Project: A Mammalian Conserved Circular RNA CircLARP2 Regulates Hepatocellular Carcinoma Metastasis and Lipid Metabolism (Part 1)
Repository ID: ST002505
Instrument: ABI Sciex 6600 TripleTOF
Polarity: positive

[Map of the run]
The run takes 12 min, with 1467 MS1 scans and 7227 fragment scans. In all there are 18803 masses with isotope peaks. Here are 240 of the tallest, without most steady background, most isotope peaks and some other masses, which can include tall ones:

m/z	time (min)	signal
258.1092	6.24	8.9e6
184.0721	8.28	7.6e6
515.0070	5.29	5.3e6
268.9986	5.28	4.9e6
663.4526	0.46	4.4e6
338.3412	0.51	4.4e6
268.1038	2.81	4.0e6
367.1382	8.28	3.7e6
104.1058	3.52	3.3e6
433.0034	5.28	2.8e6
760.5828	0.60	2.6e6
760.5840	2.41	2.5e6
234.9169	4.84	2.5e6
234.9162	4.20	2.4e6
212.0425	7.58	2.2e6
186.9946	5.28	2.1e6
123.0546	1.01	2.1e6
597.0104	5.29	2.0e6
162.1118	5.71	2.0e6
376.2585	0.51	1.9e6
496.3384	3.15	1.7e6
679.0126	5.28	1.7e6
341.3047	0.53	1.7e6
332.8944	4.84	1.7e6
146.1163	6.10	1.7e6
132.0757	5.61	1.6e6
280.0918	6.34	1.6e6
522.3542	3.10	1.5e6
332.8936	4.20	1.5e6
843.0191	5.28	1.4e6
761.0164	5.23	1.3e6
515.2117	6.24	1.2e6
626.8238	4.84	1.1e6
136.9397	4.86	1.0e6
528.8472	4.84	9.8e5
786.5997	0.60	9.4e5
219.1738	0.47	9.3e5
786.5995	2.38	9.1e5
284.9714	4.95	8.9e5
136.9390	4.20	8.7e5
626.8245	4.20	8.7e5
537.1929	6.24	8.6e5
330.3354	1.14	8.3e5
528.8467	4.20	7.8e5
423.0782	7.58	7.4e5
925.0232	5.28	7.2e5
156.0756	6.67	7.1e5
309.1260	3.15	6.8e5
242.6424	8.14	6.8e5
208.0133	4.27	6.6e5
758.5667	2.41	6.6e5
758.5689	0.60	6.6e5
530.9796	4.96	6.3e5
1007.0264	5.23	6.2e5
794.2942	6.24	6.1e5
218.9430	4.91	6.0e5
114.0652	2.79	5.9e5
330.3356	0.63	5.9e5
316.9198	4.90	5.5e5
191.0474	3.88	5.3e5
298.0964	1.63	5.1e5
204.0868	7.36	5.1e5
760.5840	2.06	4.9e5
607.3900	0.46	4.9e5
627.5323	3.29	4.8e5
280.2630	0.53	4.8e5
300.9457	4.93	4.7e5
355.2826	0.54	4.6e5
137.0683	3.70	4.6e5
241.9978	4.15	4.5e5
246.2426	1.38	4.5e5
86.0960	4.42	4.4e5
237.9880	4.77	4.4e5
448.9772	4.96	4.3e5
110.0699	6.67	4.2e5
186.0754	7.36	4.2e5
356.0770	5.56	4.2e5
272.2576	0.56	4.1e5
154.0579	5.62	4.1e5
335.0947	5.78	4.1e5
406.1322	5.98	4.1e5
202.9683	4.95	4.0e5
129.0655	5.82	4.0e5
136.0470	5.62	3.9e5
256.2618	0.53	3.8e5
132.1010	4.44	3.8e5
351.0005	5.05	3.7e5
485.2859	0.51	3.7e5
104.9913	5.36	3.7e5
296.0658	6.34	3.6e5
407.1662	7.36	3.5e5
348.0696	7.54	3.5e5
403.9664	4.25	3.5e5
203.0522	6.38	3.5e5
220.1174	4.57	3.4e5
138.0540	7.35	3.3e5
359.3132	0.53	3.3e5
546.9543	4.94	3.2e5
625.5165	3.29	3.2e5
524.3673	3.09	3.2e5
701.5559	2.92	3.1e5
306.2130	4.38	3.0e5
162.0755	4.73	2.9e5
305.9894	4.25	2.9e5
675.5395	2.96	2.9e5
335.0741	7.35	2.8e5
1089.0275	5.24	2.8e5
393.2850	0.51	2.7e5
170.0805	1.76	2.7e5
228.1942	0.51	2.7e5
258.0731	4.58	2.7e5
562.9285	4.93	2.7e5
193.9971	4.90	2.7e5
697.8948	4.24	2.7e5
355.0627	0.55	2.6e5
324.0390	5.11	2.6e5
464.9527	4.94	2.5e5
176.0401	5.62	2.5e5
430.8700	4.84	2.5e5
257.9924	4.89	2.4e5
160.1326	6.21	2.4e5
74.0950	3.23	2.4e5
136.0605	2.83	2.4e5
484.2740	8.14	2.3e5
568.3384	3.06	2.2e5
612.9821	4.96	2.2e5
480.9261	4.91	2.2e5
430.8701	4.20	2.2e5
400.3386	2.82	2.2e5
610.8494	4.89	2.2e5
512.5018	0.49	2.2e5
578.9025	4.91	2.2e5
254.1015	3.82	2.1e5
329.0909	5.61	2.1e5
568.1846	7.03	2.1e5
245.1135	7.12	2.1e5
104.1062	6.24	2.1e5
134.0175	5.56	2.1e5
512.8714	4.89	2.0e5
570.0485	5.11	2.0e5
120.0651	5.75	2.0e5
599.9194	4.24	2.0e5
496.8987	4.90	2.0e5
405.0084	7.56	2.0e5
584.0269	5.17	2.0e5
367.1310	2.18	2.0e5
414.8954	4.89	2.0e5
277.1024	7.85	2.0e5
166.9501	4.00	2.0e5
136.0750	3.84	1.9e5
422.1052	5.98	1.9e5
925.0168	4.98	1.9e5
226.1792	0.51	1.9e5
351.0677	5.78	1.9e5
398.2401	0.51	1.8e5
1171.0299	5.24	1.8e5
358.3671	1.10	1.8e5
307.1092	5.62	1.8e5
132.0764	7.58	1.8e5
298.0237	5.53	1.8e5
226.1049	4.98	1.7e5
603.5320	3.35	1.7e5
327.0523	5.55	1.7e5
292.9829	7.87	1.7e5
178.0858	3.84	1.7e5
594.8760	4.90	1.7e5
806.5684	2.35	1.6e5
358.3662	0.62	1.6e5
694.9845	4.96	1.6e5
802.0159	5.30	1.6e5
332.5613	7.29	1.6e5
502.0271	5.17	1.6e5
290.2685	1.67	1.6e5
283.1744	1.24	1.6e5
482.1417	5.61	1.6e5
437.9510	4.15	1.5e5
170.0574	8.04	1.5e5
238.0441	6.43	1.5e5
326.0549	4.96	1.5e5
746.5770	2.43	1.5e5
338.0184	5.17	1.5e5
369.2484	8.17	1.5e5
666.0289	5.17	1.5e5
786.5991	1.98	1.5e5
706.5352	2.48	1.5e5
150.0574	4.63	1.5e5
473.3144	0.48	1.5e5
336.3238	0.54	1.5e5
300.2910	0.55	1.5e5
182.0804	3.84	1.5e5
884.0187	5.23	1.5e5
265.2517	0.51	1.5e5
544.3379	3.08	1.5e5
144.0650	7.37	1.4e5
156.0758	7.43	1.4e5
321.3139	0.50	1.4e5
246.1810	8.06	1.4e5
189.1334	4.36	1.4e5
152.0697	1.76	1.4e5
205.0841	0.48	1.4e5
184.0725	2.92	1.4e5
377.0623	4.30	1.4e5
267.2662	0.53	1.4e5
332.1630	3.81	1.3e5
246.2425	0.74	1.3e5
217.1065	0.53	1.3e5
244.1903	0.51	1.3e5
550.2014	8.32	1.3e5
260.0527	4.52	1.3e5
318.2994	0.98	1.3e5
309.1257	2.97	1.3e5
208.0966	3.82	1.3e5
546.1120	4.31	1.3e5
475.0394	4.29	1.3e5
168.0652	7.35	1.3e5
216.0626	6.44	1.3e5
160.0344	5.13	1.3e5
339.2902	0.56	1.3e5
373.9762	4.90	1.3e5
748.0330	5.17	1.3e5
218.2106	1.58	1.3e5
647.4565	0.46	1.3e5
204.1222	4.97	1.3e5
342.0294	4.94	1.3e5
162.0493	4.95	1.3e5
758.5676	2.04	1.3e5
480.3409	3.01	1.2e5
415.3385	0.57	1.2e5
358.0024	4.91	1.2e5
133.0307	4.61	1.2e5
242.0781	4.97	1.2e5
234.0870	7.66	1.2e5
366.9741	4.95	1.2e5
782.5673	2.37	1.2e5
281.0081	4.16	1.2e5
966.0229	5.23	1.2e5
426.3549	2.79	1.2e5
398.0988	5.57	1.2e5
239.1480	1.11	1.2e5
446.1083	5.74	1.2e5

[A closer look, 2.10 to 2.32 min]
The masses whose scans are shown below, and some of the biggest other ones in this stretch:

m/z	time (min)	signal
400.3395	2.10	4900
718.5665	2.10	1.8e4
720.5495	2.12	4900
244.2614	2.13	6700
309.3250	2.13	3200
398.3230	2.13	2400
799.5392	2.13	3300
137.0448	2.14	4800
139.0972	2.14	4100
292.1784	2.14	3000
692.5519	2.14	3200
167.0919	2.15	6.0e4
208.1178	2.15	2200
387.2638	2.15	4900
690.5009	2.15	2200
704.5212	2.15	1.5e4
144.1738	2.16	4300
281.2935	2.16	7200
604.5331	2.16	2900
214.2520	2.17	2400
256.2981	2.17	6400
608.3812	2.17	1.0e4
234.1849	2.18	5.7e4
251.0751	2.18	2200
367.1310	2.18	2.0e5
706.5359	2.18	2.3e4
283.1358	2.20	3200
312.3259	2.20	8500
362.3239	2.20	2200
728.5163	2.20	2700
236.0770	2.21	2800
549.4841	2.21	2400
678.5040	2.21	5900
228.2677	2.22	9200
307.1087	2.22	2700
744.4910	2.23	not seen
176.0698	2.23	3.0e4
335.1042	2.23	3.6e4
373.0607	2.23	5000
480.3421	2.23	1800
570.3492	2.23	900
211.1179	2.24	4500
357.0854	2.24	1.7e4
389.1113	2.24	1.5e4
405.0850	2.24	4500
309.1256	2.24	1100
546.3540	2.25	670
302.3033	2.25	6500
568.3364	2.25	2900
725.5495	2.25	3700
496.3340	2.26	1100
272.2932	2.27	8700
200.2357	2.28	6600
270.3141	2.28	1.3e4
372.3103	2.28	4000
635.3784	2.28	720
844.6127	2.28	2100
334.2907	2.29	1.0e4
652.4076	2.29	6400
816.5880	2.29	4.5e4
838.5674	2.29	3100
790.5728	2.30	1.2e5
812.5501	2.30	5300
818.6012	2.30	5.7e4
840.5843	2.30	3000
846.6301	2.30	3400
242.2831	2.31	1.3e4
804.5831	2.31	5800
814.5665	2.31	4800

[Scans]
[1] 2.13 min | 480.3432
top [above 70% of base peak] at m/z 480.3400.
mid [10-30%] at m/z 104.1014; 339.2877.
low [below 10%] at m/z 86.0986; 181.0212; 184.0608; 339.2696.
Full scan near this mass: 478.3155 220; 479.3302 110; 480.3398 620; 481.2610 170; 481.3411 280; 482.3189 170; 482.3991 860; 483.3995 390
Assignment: Ion formula probably C24H51NO6P+.

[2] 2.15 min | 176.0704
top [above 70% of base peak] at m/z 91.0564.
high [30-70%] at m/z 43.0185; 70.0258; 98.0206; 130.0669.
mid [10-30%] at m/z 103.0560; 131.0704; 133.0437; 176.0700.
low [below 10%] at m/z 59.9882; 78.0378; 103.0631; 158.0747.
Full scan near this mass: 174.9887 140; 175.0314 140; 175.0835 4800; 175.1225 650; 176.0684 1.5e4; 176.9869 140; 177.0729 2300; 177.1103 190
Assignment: Ion formula probably C10H10NO2+. A better scan would help confirm this. Much of the strong signal is not assigned to this ion.

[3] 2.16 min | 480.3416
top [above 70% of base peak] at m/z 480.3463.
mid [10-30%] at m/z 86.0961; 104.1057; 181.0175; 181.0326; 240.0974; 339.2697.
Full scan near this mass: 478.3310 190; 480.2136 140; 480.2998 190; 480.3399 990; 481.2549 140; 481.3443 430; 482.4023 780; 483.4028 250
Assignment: Tentatively the lipid LPC O-16:1 (C24H50NO6P, [M+H]+).

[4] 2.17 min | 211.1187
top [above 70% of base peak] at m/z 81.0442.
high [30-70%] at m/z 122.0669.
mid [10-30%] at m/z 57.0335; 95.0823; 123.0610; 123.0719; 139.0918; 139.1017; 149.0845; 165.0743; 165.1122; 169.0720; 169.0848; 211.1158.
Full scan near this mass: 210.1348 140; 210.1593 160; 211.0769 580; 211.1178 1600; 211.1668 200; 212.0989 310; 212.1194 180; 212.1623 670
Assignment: Precursor loses C3H6 to 169.0720, CH2O2 to 165.1122. C9H15N4O2+; most likely C9H14N4O2 as [M+H]+. No structure assigned. Likely class: Diazines. A better scan would help confirm this.
Structure candidates for C9H14N4O2 [M+H]+, most likely first:
- Cc1ncc(CNC(=O)C(C)O)c(N)n1 (in silico) (0.17)
- none of these (0.83)

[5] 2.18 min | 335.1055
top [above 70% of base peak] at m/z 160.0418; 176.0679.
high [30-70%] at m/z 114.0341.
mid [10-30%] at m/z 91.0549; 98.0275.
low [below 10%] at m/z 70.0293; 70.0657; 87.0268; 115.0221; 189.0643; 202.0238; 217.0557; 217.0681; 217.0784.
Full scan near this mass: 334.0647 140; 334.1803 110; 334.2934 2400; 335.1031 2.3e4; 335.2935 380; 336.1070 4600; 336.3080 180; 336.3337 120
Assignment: C16H18N2O4S, seen as [M+H]+. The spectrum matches Penicillin G, CC1(C)SC2C(N=C(O)Cc3ccccc3)C(=O)N2C1C(=O)O (MSI level 2). Compound class: Organic acids and derivatives > Carboxylic acids and derivatives.

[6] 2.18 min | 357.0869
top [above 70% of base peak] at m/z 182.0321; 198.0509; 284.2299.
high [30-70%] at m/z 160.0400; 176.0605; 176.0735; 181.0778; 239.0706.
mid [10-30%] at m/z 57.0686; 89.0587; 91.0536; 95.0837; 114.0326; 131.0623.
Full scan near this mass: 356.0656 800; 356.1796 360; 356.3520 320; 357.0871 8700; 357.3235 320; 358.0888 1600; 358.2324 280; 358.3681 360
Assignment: Elutes with scan 5, and the two masses fit one molecule, C16H18N2O4S, as [M+H]+ there and [M+Na]+ here. Likely Penicillin G, CC1(C)SC2C(NC(=O)Cc3ccccc3)C(=O)N2C1C(=O)O or a close isomer (C16H18N2O4S, [M+Na]+). Likely class: Peptidomimetics. This ion alone may not settle the call.

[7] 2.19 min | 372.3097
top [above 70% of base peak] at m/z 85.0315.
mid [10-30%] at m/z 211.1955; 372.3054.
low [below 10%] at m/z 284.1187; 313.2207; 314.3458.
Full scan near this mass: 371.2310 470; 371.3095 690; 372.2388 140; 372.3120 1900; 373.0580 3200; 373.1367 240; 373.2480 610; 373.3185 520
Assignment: Ion formula probably C21H42NO4+. Much of the strong signal is not assigned to this ion.

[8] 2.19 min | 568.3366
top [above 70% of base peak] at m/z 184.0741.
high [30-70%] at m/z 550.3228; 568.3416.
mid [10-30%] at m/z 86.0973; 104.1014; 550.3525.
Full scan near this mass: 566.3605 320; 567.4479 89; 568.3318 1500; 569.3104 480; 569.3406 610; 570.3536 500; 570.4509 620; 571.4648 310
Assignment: Precursor loses H2O to 550.3228. Tentatively the lipid LPC 22:6 (C30H50NO7P, [M+H]+).

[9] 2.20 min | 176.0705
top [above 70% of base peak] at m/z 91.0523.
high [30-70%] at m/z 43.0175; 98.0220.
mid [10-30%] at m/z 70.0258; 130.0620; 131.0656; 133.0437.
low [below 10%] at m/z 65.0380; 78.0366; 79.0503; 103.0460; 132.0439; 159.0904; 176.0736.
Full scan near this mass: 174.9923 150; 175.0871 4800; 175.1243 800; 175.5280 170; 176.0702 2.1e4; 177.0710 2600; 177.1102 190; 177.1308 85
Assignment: Composition C10H10NO2+; not identified further. Possibly formed in the source. Much of the strong signal is not assigned to this ion.

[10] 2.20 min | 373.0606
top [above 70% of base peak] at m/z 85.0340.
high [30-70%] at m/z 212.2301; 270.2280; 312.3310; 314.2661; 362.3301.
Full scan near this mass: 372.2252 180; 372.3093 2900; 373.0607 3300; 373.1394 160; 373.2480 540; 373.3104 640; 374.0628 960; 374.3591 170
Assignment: Comes out with scan 5, and the two masses fit one molecule, C16H18N2O4S, as [M+H]+ there and [M+K]+ here. That would make the ion C16H18KN2O4S+.

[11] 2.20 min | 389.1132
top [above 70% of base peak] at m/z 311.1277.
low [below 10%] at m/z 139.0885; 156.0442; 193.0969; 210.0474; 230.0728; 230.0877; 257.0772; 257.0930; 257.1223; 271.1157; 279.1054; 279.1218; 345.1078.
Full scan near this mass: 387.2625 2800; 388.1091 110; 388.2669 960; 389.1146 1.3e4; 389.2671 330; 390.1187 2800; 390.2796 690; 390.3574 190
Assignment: Ion formula probably C17H22N2NaO5S+. This ion alone may not settle the call.

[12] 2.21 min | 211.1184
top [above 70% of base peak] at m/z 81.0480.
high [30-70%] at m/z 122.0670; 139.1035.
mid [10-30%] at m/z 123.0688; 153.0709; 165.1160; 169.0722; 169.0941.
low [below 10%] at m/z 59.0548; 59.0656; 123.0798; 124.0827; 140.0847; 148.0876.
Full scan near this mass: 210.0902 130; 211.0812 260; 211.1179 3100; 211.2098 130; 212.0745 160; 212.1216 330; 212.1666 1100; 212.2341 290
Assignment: Precursor loses C3H6 to 169.0722. Composition C9H15N4O2+; not identified further. A better scan would help confirm this. Much of the strong signal is not assigned to this ion.

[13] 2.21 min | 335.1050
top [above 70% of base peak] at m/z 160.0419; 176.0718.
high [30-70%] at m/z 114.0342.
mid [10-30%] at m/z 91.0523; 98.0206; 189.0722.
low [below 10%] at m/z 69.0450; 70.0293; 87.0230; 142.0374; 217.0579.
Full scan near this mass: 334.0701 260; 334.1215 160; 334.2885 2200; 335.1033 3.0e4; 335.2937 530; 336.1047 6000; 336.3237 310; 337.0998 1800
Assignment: C16H18N2O4S, seen as [M+H]+. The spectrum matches Penicillin G, CC1(C)SC2C(N=C(O)Cc3ccccc3)C(=O)N2C1C(=O)O (MSI level 2). Class: Organic acids and derivatives / Carboxylic acids and derivatives.

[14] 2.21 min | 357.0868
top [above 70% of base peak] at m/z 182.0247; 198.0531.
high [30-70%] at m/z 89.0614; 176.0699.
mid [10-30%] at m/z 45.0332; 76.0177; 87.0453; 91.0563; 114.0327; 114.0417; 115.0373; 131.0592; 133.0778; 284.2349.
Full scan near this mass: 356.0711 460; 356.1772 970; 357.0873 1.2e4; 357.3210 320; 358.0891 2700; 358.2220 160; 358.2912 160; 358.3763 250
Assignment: Comes out with scan 5, and together they fit one molecule, C16H18N2O4S, as [M+H]+ there and [M+Na]+ here. [M+Na]+ of C16H18N2O4S; a weak lead is Penicillin G, CC1(C)SC2C(NC(=O)Cc3ccccc3)C(=O)N2C1C(=O)O or something close to it.

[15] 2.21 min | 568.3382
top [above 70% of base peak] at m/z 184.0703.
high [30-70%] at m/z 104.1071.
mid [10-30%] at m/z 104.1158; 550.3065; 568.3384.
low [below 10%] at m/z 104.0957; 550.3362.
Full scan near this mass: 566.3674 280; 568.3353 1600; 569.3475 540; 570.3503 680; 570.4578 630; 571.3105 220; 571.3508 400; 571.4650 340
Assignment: Composition C30H51NO7P+; not identified further. A better scan would help confirm this.

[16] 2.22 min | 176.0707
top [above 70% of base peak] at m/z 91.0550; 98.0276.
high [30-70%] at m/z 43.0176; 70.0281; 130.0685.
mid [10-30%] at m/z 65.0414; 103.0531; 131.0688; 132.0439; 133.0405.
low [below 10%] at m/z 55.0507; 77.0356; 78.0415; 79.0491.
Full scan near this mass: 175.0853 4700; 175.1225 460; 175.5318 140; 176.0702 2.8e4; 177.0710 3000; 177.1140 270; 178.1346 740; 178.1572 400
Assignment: Composition C10H10NO2+; not identified further. Possibly formed in the source.

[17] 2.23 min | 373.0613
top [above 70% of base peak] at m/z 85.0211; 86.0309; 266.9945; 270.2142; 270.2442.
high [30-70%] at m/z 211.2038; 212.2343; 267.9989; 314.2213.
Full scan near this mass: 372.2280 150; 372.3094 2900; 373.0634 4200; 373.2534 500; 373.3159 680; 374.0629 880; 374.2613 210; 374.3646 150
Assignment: Appears at about the same time as scan 5, and the two masses fit one molecule, C16H18N2O4S, as [M+H]+ there and [M+K]+ here. The ion is then C16H18KN2O4S+.

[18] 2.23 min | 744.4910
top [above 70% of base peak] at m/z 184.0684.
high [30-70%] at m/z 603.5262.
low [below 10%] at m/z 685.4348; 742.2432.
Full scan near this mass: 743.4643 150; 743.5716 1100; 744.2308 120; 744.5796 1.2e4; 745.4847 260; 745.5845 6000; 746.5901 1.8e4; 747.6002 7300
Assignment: Ion formula probably C41H72NNaO7P+. This ion alone may not settle the call.

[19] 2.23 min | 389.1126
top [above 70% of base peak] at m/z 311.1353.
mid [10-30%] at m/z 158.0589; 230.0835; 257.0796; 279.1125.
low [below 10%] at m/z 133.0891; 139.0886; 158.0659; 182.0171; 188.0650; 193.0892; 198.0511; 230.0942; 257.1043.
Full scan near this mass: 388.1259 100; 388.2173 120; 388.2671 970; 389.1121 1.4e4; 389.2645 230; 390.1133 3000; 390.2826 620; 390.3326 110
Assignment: [M+Na]+ of C17H22N2O5S; best candidate, uncertain: COC(=O)C(NC(=O)Cc1ccccc1)C1NC(C(=O)O)C(C)(C)S1. Likely class: Carboxylic acids and derivatives. A better scan would help confirm this.
Structure candidates for C17H22N2O5S [M+Na]+, most likely first:
- COC(=O)C(NC(=O)Cc1ccccc1)C1NC(C(=O)O)C(C)(C)S1 (0.65)
- none of these (0.35)

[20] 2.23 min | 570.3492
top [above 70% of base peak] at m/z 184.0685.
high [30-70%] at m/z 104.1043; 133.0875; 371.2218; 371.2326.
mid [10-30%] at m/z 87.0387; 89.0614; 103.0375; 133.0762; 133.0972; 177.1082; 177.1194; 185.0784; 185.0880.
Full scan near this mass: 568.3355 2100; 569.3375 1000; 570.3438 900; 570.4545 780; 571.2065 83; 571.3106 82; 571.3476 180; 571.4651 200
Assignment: Ion formula probably C30H53NO7P+. A better scan would help confirm this.

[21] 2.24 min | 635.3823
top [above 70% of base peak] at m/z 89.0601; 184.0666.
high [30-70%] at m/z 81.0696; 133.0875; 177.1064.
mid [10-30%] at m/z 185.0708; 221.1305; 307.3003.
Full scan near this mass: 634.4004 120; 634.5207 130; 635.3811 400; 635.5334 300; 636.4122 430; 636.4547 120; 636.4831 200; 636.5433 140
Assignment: Likely HO-PEG14-OH, OCCOCCOCCOCCOCCOCCOCCOCCOCCOCCOCCOCCOCCOCCO (C28H58O15, [M+H]+).

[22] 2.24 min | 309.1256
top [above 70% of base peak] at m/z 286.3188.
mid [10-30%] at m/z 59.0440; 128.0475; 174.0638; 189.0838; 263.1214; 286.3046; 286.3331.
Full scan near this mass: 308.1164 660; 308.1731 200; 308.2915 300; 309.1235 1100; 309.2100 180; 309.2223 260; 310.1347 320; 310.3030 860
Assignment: Precursor loses CH2O2 to 263.1214. Ion formula probably C15H21N2O3S+. Much of the strong signal is not assigned to this ion.

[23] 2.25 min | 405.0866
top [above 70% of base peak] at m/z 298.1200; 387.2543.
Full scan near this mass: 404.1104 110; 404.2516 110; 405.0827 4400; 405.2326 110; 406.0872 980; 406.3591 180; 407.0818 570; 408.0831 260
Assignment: Elutes with scan 19, and the two masses fit one molecule, C17H22N2O5S, as [M+Na]+ there and [M+K]+ here. That would make the ion C17H22KN2O5S+.

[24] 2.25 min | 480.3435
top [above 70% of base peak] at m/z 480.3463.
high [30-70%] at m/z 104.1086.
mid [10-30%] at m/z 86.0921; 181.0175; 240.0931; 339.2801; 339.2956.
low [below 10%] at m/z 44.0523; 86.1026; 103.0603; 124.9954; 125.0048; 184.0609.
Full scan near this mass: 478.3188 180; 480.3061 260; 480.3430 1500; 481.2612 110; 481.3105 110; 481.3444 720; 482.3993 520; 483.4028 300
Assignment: Ion formula probably C24H51NO6P+.

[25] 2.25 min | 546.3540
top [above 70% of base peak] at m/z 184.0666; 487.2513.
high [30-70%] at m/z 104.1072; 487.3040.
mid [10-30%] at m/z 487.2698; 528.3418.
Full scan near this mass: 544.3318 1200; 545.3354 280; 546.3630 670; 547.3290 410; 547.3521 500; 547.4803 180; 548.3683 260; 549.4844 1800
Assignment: Precursor loses H2O to 528.3418. Low-mass fragments fit 104.1072 C5H14NO+. No confident formula. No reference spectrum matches.

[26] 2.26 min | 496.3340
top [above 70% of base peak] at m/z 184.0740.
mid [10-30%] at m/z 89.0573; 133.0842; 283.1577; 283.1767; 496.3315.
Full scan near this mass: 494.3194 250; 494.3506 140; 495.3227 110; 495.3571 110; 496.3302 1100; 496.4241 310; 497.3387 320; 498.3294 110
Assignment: Ion formula probably C24H51NO7P+.

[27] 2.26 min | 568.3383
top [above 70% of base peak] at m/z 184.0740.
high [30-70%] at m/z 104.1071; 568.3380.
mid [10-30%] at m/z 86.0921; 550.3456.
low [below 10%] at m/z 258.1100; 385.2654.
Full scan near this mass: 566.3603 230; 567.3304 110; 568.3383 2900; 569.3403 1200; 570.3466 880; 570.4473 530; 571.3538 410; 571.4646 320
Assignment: [M+H]+ of LPC 22:6, C30H50NO7P (rule-based lipid annotation). The chain is known only by its carbons and double bonds.

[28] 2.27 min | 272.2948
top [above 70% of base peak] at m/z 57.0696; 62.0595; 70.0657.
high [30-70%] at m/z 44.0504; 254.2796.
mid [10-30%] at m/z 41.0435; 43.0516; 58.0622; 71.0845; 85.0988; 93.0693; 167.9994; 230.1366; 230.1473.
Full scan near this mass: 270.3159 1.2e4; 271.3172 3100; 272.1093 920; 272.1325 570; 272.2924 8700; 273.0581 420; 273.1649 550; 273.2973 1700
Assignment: Low-mass fragments fit 71.0845 C5H11+, 70.0657 C4H8N+, 62.0595 C2H8NO+, 57.0696 C4H9+, 44.0504 C2H6N+. Ranked ion formulas (unconfirmed): C17H38NO+, score 0.54. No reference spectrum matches.

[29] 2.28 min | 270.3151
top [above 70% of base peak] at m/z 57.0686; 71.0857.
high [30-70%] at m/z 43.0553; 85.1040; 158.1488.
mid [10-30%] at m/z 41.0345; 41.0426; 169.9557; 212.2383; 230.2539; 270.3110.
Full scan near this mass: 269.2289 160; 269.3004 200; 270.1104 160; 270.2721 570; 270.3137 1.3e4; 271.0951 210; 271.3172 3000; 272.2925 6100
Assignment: Composition C18H40N+; not identified further.

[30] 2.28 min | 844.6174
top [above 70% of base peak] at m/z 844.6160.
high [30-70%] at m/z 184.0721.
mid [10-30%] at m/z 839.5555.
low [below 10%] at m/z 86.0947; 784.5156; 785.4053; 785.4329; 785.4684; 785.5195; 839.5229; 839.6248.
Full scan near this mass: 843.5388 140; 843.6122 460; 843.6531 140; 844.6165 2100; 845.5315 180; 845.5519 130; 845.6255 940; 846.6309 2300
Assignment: Level 3: PC O-42:8 | C50H86NO7P | [M+H]+.

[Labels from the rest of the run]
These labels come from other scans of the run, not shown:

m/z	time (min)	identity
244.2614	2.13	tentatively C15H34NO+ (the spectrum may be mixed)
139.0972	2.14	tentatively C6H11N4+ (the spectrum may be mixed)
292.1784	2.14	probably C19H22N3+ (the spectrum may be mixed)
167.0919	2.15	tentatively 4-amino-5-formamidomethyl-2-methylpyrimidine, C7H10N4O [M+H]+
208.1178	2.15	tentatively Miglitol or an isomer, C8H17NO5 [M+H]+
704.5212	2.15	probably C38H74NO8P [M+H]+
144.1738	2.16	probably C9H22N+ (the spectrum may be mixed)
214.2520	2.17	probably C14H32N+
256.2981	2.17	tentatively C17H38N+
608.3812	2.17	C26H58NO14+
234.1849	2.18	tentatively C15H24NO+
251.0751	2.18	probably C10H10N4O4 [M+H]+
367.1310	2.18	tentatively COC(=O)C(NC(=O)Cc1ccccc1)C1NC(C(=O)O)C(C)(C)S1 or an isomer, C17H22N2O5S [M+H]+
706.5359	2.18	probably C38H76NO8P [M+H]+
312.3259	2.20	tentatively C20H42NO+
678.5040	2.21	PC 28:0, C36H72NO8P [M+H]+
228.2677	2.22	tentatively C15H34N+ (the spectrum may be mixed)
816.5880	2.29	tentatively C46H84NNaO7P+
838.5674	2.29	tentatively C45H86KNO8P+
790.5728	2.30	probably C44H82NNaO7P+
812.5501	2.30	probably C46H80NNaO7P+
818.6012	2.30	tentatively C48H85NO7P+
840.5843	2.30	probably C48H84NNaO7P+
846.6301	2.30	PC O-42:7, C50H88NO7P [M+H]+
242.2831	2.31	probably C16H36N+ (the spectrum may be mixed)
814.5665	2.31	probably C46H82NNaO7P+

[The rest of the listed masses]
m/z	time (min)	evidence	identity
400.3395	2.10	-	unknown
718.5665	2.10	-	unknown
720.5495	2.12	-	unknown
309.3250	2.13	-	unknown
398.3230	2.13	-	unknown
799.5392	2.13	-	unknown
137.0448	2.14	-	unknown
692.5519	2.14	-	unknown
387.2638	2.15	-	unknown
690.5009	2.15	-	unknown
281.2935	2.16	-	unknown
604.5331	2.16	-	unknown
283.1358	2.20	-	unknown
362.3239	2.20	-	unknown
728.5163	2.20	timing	probably [M+Na]+ of the molecule that gives 706.5359 (C38H76NO8P)
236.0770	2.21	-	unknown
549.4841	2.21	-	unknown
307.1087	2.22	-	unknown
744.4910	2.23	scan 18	tentatively C41H72NNaO7P+ (not in the survey scan, so doubtful)
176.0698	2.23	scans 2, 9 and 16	tentatively C10H10NO2+ (the spectrum may be mixed)
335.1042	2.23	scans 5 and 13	putatively Penicillin G, C16H18N2O4S [M+H]+
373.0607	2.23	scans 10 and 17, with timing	probably [M+K]+ of the molecule that gives 335.1042 (putatively Penicillin G)
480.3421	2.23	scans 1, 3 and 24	tentatively LPC O-16:1, C24H50NO6P [M+H]+
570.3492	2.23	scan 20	tentatively C30H53NO7P+
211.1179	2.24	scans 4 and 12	probably C9H14N4O2 [M+H]+
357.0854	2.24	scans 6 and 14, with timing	probably [M+Na]+ of the molecule that gives 335.1042 (putatively Penicillin G)
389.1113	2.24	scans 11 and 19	tentatively COC(=O)C(NC(=O)Cc1ccccc1)C1NC(C(=O)O)C(C)(C)S1, C17H22N2O5S [M+Na]+
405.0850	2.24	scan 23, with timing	probably [M+K]+ of the molecule that gives 389.1113 (C17H22N2O5S)
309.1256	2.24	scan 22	tentatively C15H21N2O3S+ (the spectrum may be mixed)
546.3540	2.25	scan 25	unknown
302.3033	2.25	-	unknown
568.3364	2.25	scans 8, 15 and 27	LPC 22:6, C30H50NO7P [M+H]+
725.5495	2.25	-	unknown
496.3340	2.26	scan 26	tentatively C24H51NO7P+
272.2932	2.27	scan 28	unknown
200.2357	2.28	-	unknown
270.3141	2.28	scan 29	C18H40N+
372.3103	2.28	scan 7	tentatively C21H42NO4+ (the spectrum may be mixed)
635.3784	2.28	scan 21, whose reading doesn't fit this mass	unknown
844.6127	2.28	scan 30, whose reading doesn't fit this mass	unknown
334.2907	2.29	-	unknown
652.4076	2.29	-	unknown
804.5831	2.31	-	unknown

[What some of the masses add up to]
- At 2.18 min, 2 masses probably come from one molecule, C38H76NO8P: 706.5359 [M+H]+ and 728.5163 [M+Na]+.
- At 2.23 min, 3 masses probably come from one molecule, putatively Penicillin G (C16H18N2O4S): 335.1042 [M+H]+, 357.0854 [M+Na]+ and 373.0607 [M+K]+.
- At 2.24 min, 2 masses probably come from one molecule, tentatively COC(=O)C(NC(=O)Cc1ccccc1)C1NC(C(=O)O)C(C)(C)S1 (C17H22N2O5S): 389.1113 [M+Na]+ and 405.0850 [M+K]+.